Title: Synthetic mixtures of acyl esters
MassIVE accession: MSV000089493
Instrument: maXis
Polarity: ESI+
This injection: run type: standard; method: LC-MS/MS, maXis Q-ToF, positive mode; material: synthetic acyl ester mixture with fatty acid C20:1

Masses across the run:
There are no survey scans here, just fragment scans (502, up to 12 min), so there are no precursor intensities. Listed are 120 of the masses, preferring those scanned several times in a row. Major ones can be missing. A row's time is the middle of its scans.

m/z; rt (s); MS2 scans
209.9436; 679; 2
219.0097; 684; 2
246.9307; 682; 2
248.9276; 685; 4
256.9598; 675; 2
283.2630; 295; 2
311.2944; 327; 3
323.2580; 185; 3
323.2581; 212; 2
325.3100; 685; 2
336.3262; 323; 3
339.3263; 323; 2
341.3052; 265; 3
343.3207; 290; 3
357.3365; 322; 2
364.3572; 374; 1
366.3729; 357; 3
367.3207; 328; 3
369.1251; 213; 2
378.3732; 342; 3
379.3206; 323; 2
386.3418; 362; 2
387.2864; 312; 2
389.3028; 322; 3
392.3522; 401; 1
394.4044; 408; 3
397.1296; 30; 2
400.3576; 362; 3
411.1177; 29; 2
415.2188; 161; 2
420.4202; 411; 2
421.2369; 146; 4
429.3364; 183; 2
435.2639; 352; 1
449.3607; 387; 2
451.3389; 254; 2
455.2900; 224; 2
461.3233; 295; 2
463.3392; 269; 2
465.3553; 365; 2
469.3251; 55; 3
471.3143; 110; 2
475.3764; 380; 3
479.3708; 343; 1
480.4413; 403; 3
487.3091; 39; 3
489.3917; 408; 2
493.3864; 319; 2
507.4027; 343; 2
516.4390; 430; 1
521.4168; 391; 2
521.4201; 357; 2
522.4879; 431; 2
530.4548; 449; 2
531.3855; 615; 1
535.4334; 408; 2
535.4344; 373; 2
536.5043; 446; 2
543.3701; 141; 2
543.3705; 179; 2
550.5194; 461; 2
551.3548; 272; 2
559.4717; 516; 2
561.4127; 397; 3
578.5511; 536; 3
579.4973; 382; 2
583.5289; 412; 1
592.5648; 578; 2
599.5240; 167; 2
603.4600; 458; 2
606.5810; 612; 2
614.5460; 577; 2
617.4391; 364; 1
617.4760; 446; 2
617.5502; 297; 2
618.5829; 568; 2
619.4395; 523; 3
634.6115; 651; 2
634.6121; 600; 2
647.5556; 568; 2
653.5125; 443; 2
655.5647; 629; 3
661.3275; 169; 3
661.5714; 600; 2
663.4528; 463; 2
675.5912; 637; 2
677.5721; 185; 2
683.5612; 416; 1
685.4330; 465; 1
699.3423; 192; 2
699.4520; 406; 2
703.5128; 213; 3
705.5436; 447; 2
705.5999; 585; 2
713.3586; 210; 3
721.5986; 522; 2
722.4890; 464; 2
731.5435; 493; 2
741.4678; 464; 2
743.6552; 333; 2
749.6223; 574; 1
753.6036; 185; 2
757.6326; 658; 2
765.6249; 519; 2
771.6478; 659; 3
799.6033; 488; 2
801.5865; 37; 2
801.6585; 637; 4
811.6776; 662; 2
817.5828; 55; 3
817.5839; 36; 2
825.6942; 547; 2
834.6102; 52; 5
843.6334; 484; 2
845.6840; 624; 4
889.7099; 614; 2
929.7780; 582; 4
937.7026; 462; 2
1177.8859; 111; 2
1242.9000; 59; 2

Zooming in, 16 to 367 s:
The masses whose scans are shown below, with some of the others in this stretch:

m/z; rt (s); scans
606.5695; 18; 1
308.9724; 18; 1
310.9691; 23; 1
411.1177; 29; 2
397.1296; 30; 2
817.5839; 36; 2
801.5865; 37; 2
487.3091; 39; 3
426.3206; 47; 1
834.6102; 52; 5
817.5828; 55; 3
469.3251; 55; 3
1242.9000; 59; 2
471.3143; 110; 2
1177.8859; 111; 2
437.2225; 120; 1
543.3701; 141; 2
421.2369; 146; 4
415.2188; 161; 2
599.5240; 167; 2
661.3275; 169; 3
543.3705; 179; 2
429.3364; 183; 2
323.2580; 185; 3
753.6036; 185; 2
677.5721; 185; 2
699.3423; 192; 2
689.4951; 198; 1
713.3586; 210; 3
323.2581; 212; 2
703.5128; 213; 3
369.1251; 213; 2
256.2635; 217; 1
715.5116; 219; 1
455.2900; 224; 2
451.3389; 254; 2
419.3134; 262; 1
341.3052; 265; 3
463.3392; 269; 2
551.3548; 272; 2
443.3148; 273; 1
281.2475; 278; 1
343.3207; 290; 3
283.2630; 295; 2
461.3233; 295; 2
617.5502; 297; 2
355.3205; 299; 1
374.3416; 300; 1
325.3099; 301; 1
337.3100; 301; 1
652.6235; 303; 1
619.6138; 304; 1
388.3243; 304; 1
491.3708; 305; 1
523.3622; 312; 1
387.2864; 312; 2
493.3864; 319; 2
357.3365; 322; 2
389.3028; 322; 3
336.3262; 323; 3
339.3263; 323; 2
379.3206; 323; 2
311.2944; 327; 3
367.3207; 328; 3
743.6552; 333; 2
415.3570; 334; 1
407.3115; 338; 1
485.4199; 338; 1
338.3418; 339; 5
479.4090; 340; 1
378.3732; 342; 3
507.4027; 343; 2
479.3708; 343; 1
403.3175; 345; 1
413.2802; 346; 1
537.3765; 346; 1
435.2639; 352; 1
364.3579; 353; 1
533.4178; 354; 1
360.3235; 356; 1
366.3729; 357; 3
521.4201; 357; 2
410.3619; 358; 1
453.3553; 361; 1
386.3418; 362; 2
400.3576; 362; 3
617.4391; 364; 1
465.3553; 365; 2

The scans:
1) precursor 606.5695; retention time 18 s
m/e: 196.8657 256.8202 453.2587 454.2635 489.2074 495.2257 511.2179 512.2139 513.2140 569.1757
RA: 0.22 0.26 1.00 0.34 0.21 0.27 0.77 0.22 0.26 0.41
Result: Reads as inorganic or metal-containing ion. This scan alone may not settle the call. Estimated probability 0.78.

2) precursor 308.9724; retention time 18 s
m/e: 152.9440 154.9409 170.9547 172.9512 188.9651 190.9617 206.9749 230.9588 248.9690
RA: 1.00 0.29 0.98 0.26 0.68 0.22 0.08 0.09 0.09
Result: Reads as inorganic or metal-containing ion. Estimated probability 0.80.

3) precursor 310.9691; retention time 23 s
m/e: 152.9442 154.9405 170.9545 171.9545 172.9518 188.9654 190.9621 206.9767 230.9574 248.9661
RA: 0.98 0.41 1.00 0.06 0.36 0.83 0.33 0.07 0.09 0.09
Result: Reads as inorganic or metal-containing ion. Estimated probability 0.80.

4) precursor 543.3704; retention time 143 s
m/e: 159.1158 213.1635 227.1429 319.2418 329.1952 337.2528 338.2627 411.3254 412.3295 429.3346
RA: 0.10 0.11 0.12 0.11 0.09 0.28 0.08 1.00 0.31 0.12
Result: Losses from the precursor: C5H8O4 to 411.3254. By mass alone: 159.1158 C12H15+.

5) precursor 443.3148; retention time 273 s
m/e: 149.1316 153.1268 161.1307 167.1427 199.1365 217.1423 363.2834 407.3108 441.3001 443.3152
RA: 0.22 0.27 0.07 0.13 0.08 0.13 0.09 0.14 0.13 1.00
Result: By mass alone: 167.1427 C11H19O+.

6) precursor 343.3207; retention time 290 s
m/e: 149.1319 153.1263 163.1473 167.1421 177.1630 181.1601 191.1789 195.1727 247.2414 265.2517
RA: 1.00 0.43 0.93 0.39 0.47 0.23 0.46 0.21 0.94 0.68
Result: Ion C21H43O3+, likely [M+H]+ of C21H42O3; structure open. Estimated probability 0.99.
Peak assignments: m/z 265.2517 C18H33O+; m/z 247.2414 C18H31+; m/z 177.1630 C13H21+; m/z 167.1421 C11H19O+; m/z 163.1473 C12H19+; m/z 153.1263 C10H17O+

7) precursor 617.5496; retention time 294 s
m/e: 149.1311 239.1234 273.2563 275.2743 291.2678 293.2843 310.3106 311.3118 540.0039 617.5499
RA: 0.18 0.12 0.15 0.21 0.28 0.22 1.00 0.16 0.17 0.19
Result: Best ion formula, uncertain: C40H73O4+. Much of the strong signal is not assigned to this ion.

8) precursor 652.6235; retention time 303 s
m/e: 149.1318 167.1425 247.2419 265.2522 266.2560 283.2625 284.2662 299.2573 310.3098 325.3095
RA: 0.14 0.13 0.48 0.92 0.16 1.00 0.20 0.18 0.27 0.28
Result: Best ion formula, uncertain: C41H82NO4+. Estimated probability 0.77. Class: Fatty Acyls.
Peak assignments: m/z 325.3095 C21H41O2+; m/z 310.3098 C20H40NO+; m/z 299.2573 C18H35O3+; m/z 283.2625 C18H35O2+; m/z 265.2522 C18H33O+; m/z 247.2419 C18H31+; m/z 167.1425 C11H19O+

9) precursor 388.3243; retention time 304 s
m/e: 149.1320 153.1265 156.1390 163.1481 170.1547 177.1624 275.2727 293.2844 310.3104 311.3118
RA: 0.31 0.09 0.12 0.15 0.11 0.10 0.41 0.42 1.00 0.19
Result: By mass alone: 163.1481 C12H19+. Formula candidates: C22H46NO2S+, score 0.15.

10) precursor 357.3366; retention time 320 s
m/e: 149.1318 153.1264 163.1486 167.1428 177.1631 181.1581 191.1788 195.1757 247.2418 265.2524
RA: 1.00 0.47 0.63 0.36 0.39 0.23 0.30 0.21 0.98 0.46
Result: Ion C22H45O3+, likely [M+H]+ of C22H44O3; structure open. Estimated probability 0.99.
Peak assignments: m/z 191.1788 C14H23+; m/z 181.1581 C12H21O+; m/z 177.1631 C13H21+; m/z 167.1428 C11H19O+; m/z 163.1486 C12H19+; m/z 153.1264 C10H17O+

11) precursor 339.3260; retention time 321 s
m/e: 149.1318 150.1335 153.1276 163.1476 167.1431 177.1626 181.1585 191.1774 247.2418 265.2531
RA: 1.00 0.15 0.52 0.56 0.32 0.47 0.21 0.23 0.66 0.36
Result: Appears at about the same time as scan 10, and together they fit one molecule, C22H44O3, as [M+H]+ there and [M+H-H2O]+ here. So this ion is probably C22H43O2+.
Peak assignments: m/z 265.2531 C18H33O+; m/z 181.1585 C12H21O+; m/z 177.1626 C13H21+; m/z 167.1431 C11H19O+; m/z 163.1476 C12H19+; m/z 153.1276 C10H17O+

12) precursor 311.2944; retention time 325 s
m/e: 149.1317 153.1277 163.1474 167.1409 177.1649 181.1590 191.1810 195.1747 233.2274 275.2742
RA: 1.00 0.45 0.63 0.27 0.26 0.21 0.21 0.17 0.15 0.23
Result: Ion C20H39O2+, likely [M+H]+ of C20H38O2; structure open. Estimated probability 0.94.
Peak assignments: m/z 195.1747 C13H23O+; m/z 181.1590 C12H21O+; m/z 163.1474 C12H19+; m/z 153.1277 C10H17O+

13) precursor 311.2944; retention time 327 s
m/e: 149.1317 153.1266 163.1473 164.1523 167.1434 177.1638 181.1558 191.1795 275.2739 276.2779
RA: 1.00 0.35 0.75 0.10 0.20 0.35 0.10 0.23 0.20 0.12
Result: Ion C20H39O2+, likely [M+H]+ of C20H38O2; structure open. Estimated probability 0.94.
Peak assignments: m/z 275.2739 C20H35+; m/z 167.1434 C11H19O+; m/z 163.1473 C12H19+; m/z 153.1266 C10H17O+

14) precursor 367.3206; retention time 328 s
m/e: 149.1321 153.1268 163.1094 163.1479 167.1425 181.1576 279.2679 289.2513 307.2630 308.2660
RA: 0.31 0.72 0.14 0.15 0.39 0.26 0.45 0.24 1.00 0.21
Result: Best ion formula, uncertain: C23H43O3+. Estimated probability 0.69.
Peak assignments: m/z 307.2630 C20H35O2+; m/z 289.2513 C20H33O+; m/z 279.2679 C19H35O+; m/z 181.1576 C12H21O+; m/z 167.1425 C11H19O+; m/z 163.1479 C12H19+; m/z 153.1268 C10H17O+

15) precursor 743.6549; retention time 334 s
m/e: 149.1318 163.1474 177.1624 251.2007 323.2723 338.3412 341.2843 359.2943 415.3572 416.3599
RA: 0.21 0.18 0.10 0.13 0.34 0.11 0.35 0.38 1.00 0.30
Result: Best ion formula, uncertain: C48H87O5+. Estimated probability 0.51.
Peak assignments: m/z 415.3572 C28H47O2+; m/z 359.2943 C24H39O2+; m/z 341.2843 C24H37O+; m/z 323.2723 C24H35+; m/z 251.2007 C16H27O2+; m/z 163.1474 C12H19+

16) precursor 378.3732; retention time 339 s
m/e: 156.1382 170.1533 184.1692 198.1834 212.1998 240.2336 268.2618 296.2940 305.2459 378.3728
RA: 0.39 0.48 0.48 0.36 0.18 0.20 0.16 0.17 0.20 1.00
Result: [M+H]+ of C25H47NO; a weak lead is N-heptyloctadeca-9,12-dienamide, CCCCCC=CCC=CCCCCCCCC(=O)NCCCCCCC or something close to it. Estimated probability 0.52.
Structure candidates for C25H47NO [M+H]+, most likely first: N-heptyloctadeca-9,12-dienamide, CCCCCC=CCC=CCCCCCCCC(=O)NCCCCCCC, p=0.23; amylamine-C20:2, CCCCCC=CCC=CCCCCCCCCCC(=O)NCCCCC, p=0.11; something else, p=0.66
Peak assignments: m/z 378.3728 C25H48NO+ (precursor); m/z 296.2940 C19H38NO+; m/z 268.2618 C17H34NO+; m/z 212.1998 C13H26NO+; m/z 184.1692 C11H22NO+; m/z 170.1533 C10H20NO+; m/z 156.1382 C9H18NO+

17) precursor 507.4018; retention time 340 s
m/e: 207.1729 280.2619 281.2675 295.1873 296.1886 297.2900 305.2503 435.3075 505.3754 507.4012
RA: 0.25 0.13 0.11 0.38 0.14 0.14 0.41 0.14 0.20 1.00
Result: Best ion formula, uncertain: C31H55O5+. This scan alone may not settle the call.

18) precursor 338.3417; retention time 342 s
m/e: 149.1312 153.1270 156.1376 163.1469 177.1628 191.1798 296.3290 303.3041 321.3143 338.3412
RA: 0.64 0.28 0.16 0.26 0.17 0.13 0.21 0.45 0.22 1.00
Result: Composition C22H44NO+; not identified further. Estimated probability 1.00.
Peak assignments: m/z 338.3412 C22H44NO+ (precursor); m/z 321.3143 C22H41O+; m/z 303.3041 C22H39+; m/z 177.1628 C13H21+; m/z 163.1469 C12H19+; m/z 156.1376 C9H18NO+; m/z 153.1270 C10H17O+

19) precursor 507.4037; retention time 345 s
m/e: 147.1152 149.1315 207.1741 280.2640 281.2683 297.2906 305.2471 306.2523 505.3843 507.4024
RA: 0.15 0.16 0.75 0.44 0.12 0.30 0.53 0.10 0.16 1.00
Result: Best ion formula, uncertain: C31H55O5+. This scan alone may not settle the call. Estimated probability 0.75.
Peak assignments: m/z 507.4024 C31H55O5+ (precursor); m/z 305.2471 C20H33O2+; m/z 207.1741 C14H23O+

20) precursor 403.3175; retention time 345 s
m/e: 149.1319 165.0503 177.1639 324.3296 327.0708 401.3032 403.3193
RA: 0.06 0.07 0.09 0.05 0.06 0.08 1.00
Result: Best ion formula, uncertain: C24H44NaO3+. Another ion of the same compound would help confirm this.

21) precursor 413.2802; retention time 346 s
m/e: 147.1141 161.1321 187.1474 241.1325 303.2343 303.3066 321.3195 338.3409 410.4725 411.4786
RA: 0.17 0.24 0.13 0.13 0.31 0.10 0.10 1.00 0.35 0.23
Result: By mass alone: 161.1321 C12H17+.

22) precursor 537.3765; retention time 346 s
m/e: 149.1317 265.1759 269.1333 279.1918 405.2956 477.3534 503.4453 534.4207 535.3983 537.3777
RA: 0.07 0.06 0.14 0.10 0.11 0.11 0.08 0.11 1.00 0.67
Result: Composition C29H54NaO7+; not identified further. This scan alone may not settle the call.

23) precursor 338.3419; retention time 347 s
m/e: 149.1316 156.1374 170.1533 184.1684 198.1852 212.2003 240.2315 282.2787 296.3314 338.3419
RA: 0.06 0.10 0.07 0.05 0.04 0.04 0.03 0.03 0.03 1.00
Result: Composition C22H44NO+; not identified further. Estimated probability 0.99.
Peak assignments: m/z 338.3419 C22H44NO+ (precursor); m/z 296.3314 C20H42N+; m/z 282.2787 C18H36NO+; m/z 240.2315 C15H30NO+; m/z 212.2003 C13H26NO+; m/z 198.1852 C12H24NO+; m/z 184.1684 C11H22NO+; m/z 170.1533 C10H20NO+; m/z 156.1374 C9H18NO+

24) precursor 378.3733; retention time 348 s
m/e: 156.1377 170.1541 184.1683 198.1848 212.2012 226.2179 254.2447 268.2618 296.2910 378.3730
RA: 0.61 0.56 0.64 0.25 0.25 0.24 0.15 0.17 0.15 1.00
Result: [M+H]+ of C25H47NO; a weak lead is N-heptyloctadeca-9,12-dienamide, CCCCCC=CCC=CCCCCCCCC(=O)NCCCCCCC or something close to it. This scan alone may not settle the call. Estimated probability 0.60.
Peak assignments: m/z 378.3730 C25H48NO+ (precursor); m/z 268.2618 C17H34NO+; m/z 212.2012 C13H26NO+; m/z 198.1848 C12H24NO+; m/z 184.1683 C11H22NO+; m/z 170.1541 C10H20NO+; m/z 156.1377 C9H18NO+

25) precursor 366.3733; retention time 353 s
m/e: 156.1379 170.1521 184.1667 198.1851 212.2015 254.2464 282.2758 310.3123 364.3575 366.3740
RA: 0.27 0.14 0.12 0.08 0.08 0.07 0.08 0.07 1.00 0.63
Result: Composition C24H48NO+; not identified further.

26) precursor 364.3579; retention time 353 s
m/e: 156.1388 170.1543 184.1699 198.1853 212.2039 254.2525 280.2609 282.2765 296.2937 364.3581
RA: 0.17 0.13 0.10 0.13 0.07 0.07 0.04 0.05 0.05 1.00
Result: A weak lead: FA 18:2 amide of hexylamine, C24H45NO, [M+H]+. Estimated probability 0.51.
Peak assignments: m/z 364.3581 C24H46NO+ (precursor); m/z 296.2937 C19H38NO+; m/z 198.1853 C12H24NO+; m/z 184.1699 C11H22NO+; m/z 170.1543 C10H20NO+; m/z 156.1388 C9H18NO+

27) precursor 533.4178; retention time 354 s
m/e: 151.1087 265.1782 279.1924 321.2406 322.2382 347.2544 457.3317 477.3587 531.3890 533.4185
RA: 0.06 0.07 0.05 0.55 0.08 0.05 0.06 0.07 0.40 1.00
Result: Best ion formula, uncertain: C33H57O5+. This scan alone may not settle the call. Estimated probability 0.68.
Peak assignments: m/z 533.4185 C33H57O5+ (precursor); m/z 477.3587 C29H49O5+; m/z 321.2406 C20H33O3+; m/z 265.1782 C16H25O3+

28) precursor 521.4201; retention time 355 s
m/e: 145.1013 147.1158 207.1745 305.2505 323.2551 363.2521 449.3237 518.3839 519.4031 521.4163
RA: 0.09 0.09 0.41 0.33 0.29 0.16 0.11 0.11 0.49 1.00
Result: Best ion formula, uncertain: C32H57O5+.

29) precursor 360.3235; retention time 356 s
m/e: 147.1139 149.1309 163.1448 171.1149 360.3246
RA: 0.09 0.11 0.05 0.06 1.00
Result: Composition C22H43NNaO+; not identified further. Another ion of the same compound would help confirm this. Estimated probability 0.96.

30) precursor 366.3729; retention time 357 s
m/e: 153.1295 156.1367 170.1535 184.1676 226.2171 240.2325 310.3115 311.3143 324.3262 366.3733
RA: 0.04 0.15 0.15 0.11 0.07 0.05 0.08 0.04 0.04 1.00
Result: Composition C24H48NO+; not identified further. This scan alone may not settle the call.

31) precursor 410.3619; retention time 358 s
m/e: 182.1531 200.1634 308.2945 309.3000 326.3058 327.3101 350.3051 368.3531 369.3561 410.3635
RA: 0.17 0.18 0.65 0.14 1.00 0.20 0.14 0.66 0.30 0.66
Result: Best ion formula, uncertain: C25H48NO3+. Estimated probability 0.80.
Peak assignments: m/z 410.3635 C25H48NO3+ (precursor); m/z 368.3531 C23H46NO2+; m/z 350.3051 C22H40NO2+; m/z 326.3058 C20H40NO2+; m/z 308.2945 C20H38NO+; m/z 200.1634 C11H22NO2+; m/z 182.1531 C11H20NO+

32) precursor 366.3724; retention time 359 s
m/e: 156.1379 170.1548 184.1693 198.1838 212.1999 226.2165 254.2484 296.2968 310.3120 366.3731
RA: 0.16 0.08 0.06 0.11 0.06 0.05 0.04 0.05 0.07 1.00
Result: Composition C24H48NO+; not identified further. This scan alone may not settle the call.

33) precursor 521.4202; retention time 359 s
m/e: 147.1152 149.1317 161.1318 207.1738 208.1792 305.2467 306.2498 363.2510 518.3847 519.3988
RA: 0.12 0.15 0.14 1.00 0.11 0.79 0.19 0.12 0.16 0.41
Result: Best ion formula, uncertain: C32H57O5+. Estimated probability 0.53.
Peak assignments: m/z 363.2510 C22H35O4+; m/z 305.2467 C20H33O2+; m/z 207.1738 C14H23O+; m/z 161.1318 C12H17+

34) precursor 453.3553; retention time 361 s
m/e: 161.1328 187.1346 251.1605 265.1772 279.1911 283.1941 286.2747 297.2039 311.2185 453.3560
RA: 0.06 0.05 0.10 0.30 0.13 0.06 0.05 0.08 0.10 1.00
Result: By mass alone: 161.1328 C12H17+.

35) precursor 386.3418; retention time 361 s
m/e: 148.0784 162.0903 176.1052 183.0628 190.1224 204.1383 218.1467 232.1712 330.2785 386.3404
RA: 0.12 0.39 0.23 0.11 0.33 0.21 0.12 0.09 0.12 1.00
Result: Ion C26H44NO+, likely [M+H]+ of C26H43NO; structure open.

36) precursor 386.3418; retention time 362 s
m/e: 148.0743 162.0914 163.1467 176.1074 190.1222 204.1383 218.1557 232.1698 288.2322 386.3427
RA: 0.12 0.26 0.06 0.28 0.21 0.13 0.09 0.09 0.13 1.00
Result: Formula candidates: C26H44NO+, score 0.75. Top candidate: [M+H]+ of C26H43NO. If C26H44NO+: assigned ions: 288.2322 C19H30NO+, 232.1698 C15H22NO+, 204.1383 C13H18NO+, 190.1222 C12H16NO+, 176.1074 C11H14NO+, 162.0914 C10H12NO+.

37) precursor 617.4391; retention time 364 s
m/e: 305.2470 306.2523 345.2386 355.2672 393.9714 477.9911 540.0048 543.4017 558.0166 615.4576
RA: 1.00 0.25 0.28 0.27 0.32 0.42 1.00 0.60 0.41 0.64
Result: Best ion formula, uncertain: C35H62NaO7+.

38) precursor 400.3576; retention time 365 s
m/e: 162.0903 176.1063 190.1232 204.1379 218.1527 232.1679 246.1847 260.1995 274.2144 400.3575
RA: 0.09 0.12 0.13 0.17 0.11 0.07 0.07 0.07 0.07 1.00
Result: No confident match or formula.

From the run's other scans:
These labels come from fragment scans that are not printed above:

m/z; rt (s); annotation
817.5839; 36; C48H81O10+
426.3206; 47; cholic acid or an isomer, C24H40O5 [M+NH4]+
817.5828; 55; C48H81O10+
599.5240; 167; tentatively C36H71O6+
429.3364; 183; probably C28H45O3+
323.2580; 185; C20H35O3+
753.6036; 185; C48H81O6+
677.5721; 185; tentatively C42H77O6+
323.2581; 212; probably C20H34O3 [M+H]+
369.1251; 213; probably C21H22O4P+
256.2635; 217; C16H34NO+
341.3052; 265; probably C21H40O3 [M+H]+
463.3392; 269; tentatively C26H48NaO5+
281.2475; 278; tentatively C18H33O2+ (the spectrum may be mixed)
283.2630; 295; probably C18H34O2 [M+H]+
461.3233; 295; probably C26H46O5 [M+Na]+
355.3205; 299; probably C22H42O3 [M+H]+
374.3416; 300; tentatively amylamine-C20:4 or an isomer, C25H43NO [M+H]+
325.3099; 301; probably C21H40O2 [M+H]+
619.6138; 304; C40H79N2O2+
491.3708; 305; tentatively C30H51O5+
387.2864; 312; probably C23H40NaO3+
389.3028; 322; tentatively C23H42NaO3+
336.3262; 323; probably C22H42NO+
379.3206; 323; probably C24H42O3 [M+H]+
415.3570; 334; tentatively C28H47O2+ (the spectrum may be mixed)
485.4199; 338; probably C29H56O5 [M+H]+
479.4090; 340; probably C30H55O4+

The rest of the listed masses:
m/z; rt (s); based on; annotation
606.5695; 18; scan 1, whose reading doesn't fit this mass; unknown
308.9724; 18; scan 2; probably an inorganic or metal-containing ion
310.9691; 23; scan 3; probably an inorganic or metal-containing ion
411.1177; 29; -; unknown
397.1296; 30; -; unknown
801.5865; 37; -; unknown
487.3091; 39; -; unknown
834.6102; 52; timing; probably [2M+NH4]+ of the molecule that gives 426.3206 (cholic acid or an isomer)
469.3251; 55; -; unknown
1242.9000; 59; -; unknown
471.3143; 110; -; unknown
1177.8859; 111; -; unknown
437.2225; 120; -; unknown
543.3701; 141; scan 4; unknown
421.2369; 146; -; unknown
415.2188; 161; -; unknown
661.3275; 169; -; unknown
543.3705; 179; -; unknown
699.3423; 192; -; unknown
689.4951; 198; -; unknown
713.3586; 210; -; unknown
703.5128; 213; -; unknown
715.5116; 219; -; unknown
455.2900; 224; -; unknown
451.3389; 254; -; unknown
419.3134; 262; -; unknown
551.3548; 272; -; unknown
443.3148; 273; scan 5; unknown
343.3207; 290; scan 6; probably C21H42O3 [M+H]+
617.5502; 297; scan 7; tentatively C40H73O4+ (the spectrum may be mixed)
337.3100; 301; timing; probably [M+H-H2O]+ of the molecule that gives 355.3205 (C22H42O3)
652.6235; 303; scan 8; tentatively C41H82NO4+
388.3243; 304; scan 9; unknown
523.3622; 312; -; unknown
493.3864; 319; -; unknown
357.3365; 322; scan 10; probably C22H44O3 [M+H]+
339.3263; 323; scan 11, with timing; probably [M+H-H2O]+ of the molecule that gives 357.3365 (C22H44O3)
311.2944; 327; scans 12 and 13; probably C20H38O2 [M+H]+
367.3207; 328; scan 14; tentatively C23H43O3+
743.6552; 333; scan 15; tentatively C48H87O5+
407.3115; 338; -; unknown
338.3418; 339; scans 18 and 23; C22H44NO+
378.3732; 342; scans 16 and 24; tentatively N-heptyloctadeca-9,12-dienamide or an isomer, C25H47NO [M+H]+
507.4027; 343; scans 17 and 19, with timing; tentatively C31H55O5+, though it may just be [M+Na]+ of the molecule that gives 485.4199 (C29H56O5)
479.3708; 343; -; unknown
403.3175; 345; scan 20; tentatively C24H44NaO3+
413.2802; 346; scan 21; unknown
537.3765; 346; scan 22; probably C29H54NaO7+
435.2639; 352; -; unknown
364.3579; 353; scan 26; tentatively FA 18:2 amide of hexylamine, C24H45NO [M+H]+
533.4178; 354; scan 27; tentatively C33H57O5+
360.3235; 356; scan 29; probably C22H43NNaO+
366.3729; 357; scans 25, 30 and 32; probably C24H48NO+
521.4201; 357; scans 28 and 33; tentatively C32H57O5+
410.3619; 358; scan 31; tentatively C25H48NO3+
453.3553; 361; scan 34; unknown
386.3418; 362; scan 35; probably C26H43NO [M+H]+
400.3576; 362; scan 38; unknown
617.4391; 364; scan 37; tentatively C35H62NaO7+
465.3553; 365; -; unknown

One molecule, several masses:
- At 47 s, 2 masses probably come from one molecule, cholic acid or an isomer (C24H40O5): 426.3206 [M+NH4]+ and 834.6102 [2M+NH4]+.
- At 299 s, 2 masses probably come from one molecule, C22H42O3: 355.3205 [M+H]+ and 337.3100 [M+H-H2O]+.
- At 322 s, 2 masses probably come from one molecule, C22H44O3: 357.3365 [M+H]+ and 339.3263 [M+H-H2O]+.